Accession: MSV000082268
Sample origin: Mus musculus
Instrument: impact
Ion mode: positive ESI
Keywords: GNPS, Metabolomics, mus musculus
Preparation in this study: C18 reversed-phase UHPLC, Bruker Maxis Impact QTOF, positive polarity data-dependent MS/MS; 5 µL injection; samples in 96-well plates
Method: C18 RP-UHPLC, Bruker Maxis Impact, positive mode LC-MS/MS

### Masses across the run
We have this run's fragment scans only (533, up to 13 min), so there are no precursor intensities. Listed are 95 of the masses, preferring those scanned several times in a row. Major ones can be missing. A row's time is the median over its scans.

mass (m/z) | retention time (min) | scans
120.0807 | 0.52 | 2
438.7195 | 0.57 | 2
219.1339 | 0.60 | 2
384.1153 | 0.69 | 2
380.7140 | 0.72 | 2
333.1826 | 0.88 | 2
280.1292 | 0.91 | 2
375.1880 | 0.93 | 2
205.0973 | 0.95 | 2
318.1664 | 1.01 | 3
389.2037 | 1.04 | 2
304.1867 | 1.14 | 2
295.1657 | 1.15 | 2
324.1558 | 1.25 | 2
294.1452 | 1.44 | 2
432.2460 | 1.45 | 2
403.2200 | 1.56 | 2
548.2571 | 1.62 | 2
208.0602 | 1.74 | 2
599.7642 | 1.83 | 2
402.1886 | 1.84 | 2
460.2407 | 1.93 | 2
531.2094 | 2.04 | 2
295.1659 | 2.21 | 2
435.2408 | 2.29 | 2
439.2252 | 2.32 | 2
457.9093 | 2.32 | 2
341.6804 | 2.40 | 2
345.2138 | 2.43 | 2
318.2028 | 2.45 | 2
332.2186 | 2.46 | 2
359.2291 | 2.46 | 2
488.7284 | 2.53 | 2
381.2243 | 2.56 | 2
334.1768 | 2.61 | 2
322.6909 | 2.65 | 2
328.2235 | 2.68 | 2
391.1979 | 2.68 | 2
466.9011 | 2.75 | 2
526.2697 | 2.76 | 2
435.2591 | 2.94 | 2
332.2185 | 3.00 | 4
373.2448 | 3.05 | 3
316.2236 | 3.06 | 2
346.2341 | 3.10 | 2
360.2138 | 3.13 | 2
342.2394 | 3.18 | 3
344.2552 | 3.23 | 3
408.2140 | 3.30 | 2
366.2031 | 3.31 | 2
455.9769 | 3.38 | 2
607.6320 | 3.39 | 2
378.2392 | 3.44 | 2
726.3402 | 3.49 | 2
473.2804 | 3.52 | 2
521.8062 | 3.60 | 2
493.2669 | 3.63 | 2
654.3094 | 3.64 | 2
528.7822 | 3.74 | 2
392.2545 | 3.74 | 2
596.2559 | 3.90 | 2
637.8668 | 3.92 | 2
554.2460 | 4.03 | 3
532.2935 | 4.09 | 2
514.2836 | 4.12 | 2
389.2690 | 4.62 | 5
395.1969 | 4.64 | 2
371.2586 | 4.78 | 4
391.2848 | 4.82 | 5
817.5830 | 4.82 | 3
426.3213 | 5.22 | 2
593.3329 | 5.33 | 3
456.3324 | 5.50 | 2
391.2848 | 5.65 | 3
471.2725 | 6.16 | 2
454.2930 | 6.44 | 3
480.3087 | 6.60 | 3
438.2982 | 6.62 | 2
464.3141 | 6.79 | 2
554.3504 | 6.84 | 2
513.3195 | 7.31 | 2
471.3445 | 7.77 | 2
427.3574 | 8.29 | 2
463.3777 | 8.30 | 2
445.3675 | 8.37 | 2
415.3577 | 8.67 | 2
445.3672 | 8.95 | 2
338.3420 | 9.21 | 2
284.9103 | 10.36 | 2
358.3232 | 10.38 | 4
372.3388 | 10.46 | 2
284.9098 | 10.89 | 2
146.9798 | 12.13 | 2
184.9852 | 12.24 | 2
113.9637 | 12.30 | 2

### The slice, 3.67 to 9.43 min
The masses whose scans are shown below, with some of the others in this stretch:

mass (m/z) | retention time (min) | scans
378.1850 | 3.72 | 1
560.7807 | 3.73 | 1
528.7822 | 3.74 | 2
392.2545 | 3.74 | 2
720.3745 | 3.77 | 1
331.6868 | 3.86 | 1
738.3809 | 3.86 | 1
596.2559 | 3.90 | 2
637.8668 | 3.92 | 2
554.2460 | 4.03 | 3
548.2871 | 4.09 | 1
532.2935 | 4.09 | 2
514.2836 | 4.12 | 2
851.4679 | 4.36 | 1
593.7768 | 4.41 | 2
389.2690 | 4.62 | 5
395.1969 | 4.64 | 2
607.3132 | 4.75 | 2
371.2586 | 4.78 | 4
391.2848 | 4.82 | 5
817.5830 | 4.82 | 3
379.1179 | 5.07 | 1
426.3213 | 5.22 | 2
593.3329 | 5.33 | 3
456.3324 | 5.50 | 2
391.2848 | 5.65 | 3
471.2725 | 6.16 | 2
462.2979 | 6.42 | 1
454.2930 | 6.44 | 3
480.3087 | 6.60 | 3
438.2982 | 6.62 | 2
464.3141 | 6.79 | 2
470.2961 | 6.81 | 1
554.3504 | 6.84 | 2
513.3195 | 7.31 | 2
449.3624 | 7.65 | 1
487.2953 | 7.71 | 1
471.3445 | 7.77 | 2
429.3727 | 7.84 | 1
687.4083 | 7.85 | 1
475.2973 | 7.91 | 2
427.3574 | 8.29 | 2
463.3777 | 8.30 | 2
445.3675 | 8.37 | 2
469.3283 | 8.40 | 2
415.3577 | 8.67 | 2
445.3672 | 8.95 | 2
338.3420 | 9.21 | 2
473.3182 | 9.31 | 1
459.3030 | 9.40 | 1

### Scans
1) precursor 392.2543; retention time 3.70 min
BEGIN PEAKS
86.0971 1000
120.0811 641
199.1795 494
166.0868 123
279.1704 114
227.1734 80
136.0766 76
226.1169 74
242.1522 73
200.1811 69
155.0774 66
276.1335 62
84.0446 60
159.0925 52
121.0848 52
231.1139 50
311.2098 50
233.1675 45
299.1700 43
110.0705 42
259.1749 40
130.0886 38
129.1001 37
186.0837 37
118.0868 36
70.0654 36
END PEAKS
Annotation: Likely formula C21H33N3O4 ([M+H]+, ion C21H34N3O4+). Confidence 0.95. Likely class: Polypeptides.
Ranked candidates for C21H33N3O4 [M+H]+: Leu-Leu-Phe, CC(C)CC(N)C(=O)NC(CC(C)C)C(=O)NC(Cc1ccccc1)C(=O)O (0.14); Ile-Leu-Phe, CCC(C)C(N)C(=O)NC(CC(C)C)C(=O)NC(Cc1ccccc1)C(=O)O (0.05); Ile-Ile-Phe, CCC(C)C(N)C(=O)NC(C(=O)NC(Cc1ccccc1)C(=O)O)C(C)CC (0.04); Leu-Ile-Phe, CCC(C)C(NC(=O)C(N)CC(C)C)C(=O)NC(Cc1ccccc1)C(=O)O (0.03); other (0.74)
Annotated peaks: 84.0446: C4H6NO+; 86.0971: C5H12N+; 110.0705: C5H8N3+; 136.0766: C8H10NO+; 159.0925: C10H11N2+; 166.0868: C9H12NO2+; 199.1795: C11H23N2O+ loss of C10H11NO3; 276.1335: C14H18N3O3+ loss of C7H16O; 279.1704: C15H23N2O3+ loss of C6H11NO

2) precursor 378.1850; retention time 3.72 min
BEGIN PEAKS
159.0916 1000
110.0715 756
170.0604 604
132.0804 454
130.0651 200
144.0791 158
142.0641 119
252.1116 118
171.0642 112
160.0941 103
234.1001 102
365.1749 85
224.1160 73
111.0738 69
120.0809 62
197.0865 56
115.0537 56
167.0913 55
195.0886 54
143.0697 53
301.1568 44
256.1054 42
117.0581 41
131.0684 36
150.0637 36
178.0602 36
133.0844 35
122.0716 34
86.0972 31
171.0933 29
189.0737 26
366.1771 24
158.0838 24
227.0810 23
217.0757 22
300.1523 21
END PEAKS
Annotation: Tentative formulas, best first: C19H28N3O3S+ 0.54. Top candidate: [M+H]+ of C19H27N3O3S. Assuming C19H28N3O3S+: fragment formulas: 170.0604 C11H8NO+, 159.0916 C10H11N2+, 132.0804 C9H10N+, 130.0651 C9H8N+, 115.0537 C9H7+, 110.0715 C5H8N3+. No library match.

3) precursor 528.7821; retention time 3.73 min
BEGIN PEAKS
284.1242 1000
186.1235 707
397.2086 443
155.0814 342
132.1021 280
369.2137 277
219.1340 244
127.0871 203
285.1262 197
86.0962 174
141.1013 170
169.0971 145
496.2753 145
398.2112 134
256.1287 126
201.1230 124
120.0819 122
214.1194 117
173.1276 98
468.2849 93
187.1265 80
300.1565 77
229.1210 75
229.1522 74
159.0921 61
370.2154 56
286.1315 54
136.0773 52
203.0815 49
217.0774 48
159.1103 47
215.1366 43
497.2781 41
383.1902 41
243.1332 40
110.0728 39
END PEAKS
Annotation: By mass alone: 169.0971 C8H13N2O2+, 159.0921 C10H11N2+, 155.0814 C7H11N2O2+, 132.1021 C6H14NO2+, 86.0962 C5H12N+. Commonly read as 86.0962 (leucine or isoleucine immonium), though other structures fit. No confident formula. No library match.

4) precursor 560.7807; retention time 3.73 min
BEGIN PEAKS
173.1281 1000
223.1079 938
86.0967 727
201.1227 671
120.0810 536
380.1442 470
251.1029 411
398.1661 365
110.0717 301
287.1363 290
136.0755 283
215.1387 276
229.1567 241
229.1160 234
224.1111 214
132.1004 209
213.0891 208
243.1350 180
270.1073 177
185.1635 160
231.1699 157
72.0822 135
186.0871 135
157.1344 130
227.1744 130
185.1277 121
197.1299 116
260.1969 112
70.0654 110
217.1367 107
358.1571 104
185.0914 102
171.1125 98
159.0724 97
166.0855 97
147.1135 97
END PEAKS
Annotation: By mass alone: 173.1281 C8H17N2O2+, 171.1125 C8H15N2O2+, 136.0755 C8H10NO+, 110.0717 C5H8N3+, 86.0967 C5H12N+, 70.0654 C4H8N+. Commonly read as 136.0755 (tyrosine immonium), 110.0717 (histidine immonium), 86.0967 (leucine or isoleucine immonium), though other structures fit. No confident formula. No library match.

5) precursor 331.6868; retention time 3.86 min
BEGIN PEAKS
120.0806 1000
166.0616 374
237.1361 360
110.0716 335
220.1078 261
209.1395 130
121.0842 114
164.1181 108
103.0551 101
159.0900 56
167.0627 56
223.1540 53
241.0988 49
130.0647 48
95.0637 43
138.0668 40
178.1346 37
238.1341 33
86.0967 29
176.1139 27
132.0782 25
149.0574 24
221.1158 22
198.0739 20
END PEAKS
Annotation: By mass alone: 110.0716 C5H8N3+. Commonly read as 110.0716 (histidine immonium), though other structures fit. No confident formula. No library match.

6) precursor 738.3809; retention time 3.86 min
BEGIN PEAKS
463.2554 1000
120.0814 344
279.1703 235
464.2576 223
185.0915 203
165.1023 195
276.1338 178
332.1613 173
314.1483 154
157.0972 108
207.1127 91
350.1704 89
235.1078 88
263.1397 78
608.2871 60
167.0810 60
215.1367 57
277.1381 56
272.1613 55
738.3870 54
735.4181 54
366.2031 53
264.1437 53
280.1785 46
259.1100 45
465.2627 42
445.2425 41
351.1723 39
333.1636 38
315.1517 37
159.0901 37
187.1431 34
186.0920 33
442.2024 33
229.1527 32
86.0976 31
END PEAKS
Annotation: By mass alone: 167.0810 C8H11N2O2+, 165.1023 C9H13N2O+, 157.0972 C7H13N2O2+. No confident formula. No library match.

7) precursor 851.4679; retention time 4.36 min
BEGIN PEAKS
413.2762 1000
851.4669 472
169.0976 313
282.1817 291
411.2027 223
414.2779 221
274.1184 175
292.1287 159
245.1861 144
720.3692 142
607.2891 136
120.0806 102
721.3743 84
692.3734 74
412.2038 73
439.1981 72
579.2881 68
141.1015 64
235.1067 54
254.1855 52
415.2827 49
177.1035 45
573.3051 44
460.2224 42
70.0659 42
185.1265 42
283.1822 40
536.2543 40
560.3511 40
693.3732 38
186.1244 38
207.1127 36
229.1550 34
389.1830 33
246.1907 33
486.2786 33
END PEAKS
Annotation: Best ion formula, uncertain: C43H63N8O10+. Confidence 0.54.
Annotated peaks: 70.0659: C4H8N+; 141.1015: C7H13N2O+; 169.0976: C8H13N2O2+; 245.1861: C12H25N2O3+; 254.1855: C13H24N3O2+; 274.1184: C14H16N3O3+; 282.1817: C14H24N3O3+; 292.1287: C14H18N3O4+; 460.2224: C27H30N3O4+; 573.3051: C32H45O9+; 579.2881: C25H39N8O8+; 720.3692: C37H50N7O8+ loss of C6H13NO2; 851.4669: precursor

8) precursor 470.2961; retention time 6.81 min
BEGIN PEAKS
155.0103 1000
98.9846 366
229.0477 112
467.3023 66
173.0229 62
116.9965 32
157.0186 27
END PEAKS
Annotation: Tentatively the lipid LPG O-16:1 (C22H45O8P, [M+H]+). What was isolated is the M+1 isotope of that ion. Confidence 0.62.

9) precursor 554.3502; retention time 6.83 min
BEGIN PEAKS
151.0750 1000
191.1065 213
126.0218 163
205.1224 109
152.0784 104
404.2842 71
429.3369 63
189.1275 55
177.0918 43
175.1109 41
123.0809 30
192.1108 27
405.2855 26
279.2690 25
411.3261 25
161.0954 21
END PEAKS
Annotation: Likely formula C30H51NO6S ([M+H]+, ion C30H52NO6S+). Confidence 0.99. Likely class: Prenol lipids.
Ranked candidates for C30H51NO6S [M+H]+: Cc1c(O)cc2c(c1C)OC(C)(CCCC(C)CCCC(C)CCCC(C)C(=O)NCCS(=O)(=O)O)CC2 (in silico) (0.21); other (0.79)
Annotated peaks: 126.0218: C2H8NO3S+; 151.0750: C9H11O2+; 175.1109: C12H15O+; 177.0918: C11H13O2+; 189.1275: C13H17O+; 191.1065: C12H15O2+; 205.1224: C13H17O2+; 429.3369: C28H45O3+ loss of C2H7NO3S

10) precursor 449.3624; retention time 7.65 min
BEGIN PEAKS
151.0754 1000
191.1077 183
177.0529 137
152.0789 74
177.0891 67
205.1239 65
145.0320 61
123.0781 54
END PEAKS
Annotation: Best ion formula, uncertain: C28H49O4+. Another ion of the same compound would help confirm this. Confidence 0.77.
Annotated peaks: 151.0754: C9H11O2+

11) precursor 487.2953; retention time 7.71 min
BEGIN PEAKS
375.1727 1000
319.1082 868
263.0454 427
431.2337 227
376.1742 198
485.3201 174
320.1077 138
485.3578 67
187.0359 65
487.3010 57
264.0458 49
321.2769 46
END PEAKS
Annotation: Tentatively CC(C)(C)c1cc2c(c(C(C)(C)C)c1)OP(=O)(O)Oc1c(cc(C(C)(C)C)cc1C(C)(C)C)C2 (C29H43O4P, [M+H]+). Confidence 0.53. Likely class: Organic phosphoric acids and derivatives.
Ranked candidates for C29H43O4P [M+H]+: CC(C)(C)c1cc2c(c(C(C)(C)C)c1)OP(=O)(O)Oc1c(cc(C(C)(C)C)cc1C(C)(C)C)C2 (0.53); CC(C)(C)c1ccc2c(C(C)(C)C)c1Cc1c(C(C)(C)C)ccc(c1C(C)(C)C)OP(=O)(O)O2 (0.04); COP1(=O)Oc2c(cc(C(C)(C)C)cc2C(C)(C)C)-c2cc(C(C)(C)C)cc(C(C)(C)C)c2O1 (0.04); CC(C)(C)c1cc2c(c(C(C)(C)C)c1)Cc1c(cc(C(C)(C)C)cc1C(C)(C)C)OP(=O)(O)O2 (0.04); other (0.35)
Annotated peaks: 319.1082: C17H20O4P+ loss of C12H24; 375.1727: C21H28O4P+ loss of C8H16; 431.2337: C25H36O4P+ loss of C4H8; 487.3010: precursor

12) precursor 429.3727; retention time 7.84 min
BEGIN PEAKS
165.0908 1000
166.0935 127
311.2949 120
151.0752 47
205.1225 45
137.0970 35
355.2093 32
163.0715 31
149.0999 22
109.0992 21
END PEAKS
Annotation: Likely formula C29H48O2 ([M+H]+, ion C29H49O2+). Confidence 0.83. Likely class: Prenol lipids.
Ranked candidates for C29H48O2 [M+H]+: Cc1c(C)c2c(c(C)c1O)CCC(C)(C=CCC(C)CCCC(C)CCCC(C)C)O2 (0.19); Cc1c(C)c2c(c(C)c1O)CCC(C)(CCCC(C)CCCC(C)CCC1CC1C)O2 (0.05); C=C(C)C(CCC(C)CCCC(C)C)CCC1(C)CCc2c(C)c(O)c(C)c(C)c2O1 (0.04); CCCCCCCCCCCCCC=CCC1(C)CCc2c(C)c(O)c(C)c(C)c2O1 (0.03); other (0.69)
Annotated peaks: 151.0752: C9H11O2+; 165.0908: C10H13O2+; 205.1225: C13H17O2+; 311.2949: C20H39O2+ loss of C9H10

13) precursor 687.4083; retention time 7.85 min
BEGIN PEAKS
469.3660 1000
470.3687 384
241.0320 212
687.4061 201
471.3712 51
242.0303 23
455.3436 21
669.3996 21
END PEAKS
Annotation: No confident formula. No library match.

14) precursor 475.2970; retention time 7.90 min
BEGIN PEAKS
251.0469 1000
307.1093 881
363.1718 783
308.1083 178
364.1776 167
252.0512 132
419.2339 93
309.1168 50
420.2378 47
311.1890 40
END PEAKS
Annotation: Likely formula C28H43O4P ([M+H]+, ion C28H44O4P+). Confidence 0.90. Likely class: Organic phosphoric acids and derivatives.
Annotated peaks: 251.0469: C12H12O4P+; 307.1093: C16H20O4P+ loss of C12H24; 363.1718: C20H28O4P+ loss of C8H16; 419.2339: C24H36O4P+ loss of C4H8

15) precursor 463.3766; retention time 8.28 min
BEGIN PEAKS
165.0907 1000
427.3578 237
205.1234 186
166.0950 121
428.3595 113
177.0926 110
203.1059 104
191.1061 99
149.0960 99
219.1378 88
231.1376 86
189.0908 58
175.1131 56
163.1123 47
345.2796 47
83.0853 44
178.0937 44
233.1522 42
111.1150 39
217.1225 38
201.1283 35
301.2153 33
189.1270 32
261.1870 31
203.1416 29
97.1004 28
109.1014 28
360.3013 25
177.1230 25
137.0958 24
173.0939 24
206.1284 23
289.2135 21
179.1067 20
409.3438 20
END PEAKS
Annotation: Likely formula C29H50O4 ([M+H]+, ion C29H51O4+). Confidence 0.97. Likely class: Prenol lipids.
Ranked candidates for C29H50O4 [M+H]+: Cc1c(C)c2c(c(C)c1O)CCC(C)(CCCC(C)CCCC(C)(O)CCCC(C)(C)O)O2 (0.22); Cc1c(C)c2c(c(C)c1O)CCC(C)(CCCC(C)CC(O)CC(C)CCCC(C)(C)O)O2 (0.05); CC1=C(C)C(=O)C(CCC(C)(O)CCCC(C)CCCC(C)CCCC(C)CO)=C(C)C1=O (0.04); other (0.69)
Annotated peaks: 83.0853: C6H11+; 149.0960: C10H13O+; 163.1123: C11H15O+; 165.0907: C10H13O2+; 189.0908: C12H13O2+; 191.1061: C12H15O2+; 203.1059: C13H15O2+; 219.1378: C14H19O2+; 231.1376: C15H19O2+; 345.2796: C23H37O2+ loss of C6H14O2; 427.3578: C29H47O2+ loss of 2 H2O

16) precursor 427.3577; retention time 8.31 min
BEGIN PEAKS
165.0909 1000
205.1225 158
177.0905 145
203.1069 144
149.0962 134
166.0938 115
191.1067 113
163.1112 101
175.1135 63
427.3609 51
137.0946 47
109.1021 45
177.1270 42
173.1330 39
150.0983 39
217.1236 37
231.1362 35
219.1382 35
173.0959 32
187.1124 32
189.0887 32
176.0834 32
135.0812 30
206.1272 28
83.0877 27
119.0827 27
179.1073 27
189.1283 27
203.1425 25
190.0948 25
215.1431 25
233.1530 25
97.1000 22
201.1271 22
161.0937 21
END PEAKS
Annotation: Comes out with scan 15, and the two masses fit one molecule, C29H50O4, as [M+H]+ there and [M+H-2H2O]+ here. The ion is then C29H47O2+.
Ranked candidates for C29H46O2 [M+H]+: CC(C)=CCCC(C)=CCCC(C)CCCC1(C)CCc2c(C)c(O)c(C)c(C)c2O1 (0.48); other (0.52)
Annotated peaks: 109.1021: C8H13+; 149.0962: C10H13O+; 163.1112: C11H15O+; 165.0909: C10H13O2+; 177.0905: C11H13O2+; 177.1270: C12H17O+; 191.1067: C12H15O2+; 203.1069: C13H15O2+; 205.1225: C13H17O2+; 427.3609: precursor

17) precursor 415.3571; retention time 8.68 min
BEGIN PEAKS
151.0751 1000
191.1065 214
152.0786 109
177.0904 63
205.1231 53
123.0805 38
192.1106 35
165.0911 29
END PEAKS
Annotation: Best ion formula, uncertain: C28H47O2+. Confidence 0.87. Likely class: Prenol lipids.
Annotated peaks: 151.0751: C9H11O2+; 177.0904: C11H13O2+; 191.1065: C12H15O2+; 205.1231: C13H17O2+

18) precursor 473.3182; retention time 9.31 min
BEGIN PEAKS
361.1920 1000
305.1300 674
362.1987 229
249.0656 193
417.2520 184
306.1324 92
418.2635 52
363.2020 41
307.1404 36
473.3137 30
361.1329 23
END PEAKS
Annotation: Likely formula C29H45O3P ([M+H]+, ion C29H46O3P+). Confidence 0.94. Likely class: Benzene and substituted derivatives.
Ranked candidates for C29H45O3P [M+H]+: CC(C)(C)c1ccc(OP(C)(=O)Oc2ccc(C(C)(C)C)cc2C(C)(C)C)c(C(C)(C)C)c1 (0.25); bis(2,4-ditert-butylphenyl) methyl phosphite, COP(Oc1ccc(C(C)(C)C)cc1C(C)(C)C)Oc1ccc(C(C)(C)C)cc1C(C)(C)C (0.14); Cc1cc(C(C)(C)C)c(OP(O)Oc2ccc(C(C)(C)C)cc2C(C)(C)C)c(C(C)(C)C)c1 (0.11); other (0.50)
Annotated peaks: 305.1300: C17H22O3P+ loss of C12H24; 361.1920: C21H30O3P+ loss of C8H16; 473.3137: precursor

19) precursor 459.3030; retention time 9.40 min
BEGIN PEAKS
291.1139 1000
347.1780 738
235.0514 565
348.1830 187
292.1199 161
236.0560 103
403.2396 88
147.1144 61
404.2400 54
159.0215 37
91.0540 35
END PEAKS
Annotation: Likely formula C28H43O3P ([M+H]+, ion C28H44O3P+). Confidence 0.91. Likely class: Benzene and substituted derivatives.
Ranked candidates for C28H43O3P [M+H]+: bis(2,4-ditert-butylphenyl) hydrogen phosphite, CC(C)(C)c1ccc(OP(O)Oc2ccc(C(C)(C)C)cc2C(C)(C)C)c(C(C)(C)C)c1 (0.49); bis(3,5-ditert-butylphenyl) hydrogen phosphite, CC(C)(C)c1cc(OP(O)Oc2cc(C(C)(C)C)cc(C(C)(C)C)c2)cc(C(C)(C)C)c1 (0.03); bis(3,4-ditert-butylphenyl) hydrogen phosphite, CC(C)(C)c1ccc(OP(O)Oc2ccc(C(C)(C)C)c(C(C)(C)C)c2)cc1C(C)(C)C (0.03); other (0.45)
Annotated peaks: 235.0514: C12H12O3P+; 291.1139: C16H20O3P+ loss of C12H24; 347.1780: C20H28O3P+ loss of C8H16; 403.2396: C24H36O3P+ loss of C4H8

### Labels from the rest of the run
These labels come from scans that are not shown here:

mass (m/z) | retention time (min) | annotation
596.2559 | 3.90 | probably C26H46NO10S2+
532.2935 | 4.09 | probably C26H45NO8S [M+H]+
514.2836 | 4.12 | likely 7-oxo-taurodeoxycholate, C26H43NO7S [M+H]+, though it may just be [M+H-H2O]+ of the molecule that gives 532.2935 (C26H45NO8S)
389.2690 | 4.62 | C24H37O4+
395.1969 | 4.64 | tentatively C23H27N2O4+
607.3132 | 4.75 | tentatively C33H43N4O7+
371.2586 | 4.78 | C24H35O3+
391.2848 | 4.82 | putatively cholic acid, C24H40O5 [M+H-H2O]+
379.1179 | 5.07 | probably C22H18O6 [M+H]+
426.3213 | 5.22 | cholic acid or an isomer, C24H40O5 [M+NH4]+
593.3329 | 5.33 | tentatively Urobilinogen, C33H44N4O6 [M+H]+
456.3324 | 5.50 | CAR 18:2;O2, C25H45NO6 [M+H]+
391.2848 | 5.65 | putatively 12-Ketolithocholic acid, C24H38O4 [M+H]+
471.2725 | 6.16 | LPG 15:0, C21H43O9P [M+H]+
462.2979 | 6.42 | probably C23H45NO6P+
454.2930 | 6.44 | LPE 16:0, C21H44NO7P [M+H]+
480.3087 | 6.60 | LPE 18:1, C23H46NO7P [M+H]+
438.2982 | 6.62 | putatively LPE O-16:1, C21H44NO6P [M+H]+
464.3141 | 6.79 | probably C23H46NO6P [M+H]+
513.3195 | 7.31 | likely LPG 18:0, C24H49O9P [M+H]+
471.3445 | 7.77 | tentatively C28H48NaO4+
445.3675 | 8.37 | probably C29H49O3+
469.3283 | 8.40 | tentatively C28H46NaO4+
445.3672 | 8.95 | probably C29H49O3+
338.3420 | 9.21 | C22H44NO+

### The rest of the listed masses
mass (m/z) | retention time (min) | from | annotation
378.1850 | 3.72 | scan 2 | unknown
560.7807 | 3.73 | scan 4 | unknown
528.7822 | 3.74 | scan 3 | unknown
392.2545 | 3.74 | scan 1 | probably C21H33N3O4 [M+H]+
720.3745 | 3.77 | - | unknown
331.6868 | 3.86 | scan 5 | unknown
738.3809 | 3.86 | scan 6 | unknown
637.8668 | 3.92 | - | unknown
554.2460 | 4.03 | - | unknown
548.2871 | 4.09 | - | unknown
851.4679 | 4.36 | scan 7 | tentatively C43H63N8O10+
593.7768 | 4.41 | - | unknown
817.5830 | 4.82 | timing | probably [2M+H]+ of the molecule that gives 391.2848 (putatively cholic acid)
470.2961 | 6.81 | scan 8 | perhaps an isotope peak of C22H46O8P+
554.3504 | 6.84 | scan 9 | probably C30H51NO6S [M+H]+
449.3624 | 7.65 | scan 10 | tentatively C28H49O4+
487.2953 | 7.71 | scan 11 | tentatively CC(C)(C)c1cc2c(c(C(C)(C)C)c1)OP(=O)(O)Oc1c(cc(C(C)(C)C)cc1C(C)(C)C)C2, C29H43O4P [M+H]+, usually a lab contaminant
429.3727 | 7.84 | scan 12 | probably C29H48O2 [M+H]+
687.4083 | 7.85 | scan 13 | unknown
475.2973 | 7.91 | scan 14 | probably C28H43O4P [M+H]+
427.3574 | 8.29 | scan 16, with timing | probably [M+H-2H2O]+ of the molecule that gives 463.3777 (C29H50O4)
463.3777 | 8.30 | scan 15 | probably C29H50O4 [M+H]+
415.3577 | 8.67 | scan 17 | tentatively C28H47O2+
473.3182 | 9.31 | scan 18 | probably C29H45O3P [M+H]+
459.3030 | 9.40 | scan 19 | probably C28H43O3P [M+H]+

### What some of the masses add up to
- At 4.82 min, 2 masses probably come from one molecule, putatively cholic acid (C24H40O5): 391.2848 [M+H-H2O]+ and 817.5830 [2M+H]+.
- At 8.30 min, 2 masses probably come from one molecule, C29H50O4: 463.3777 [M+H]+ and 427.3574 [M+H-2H2O]+.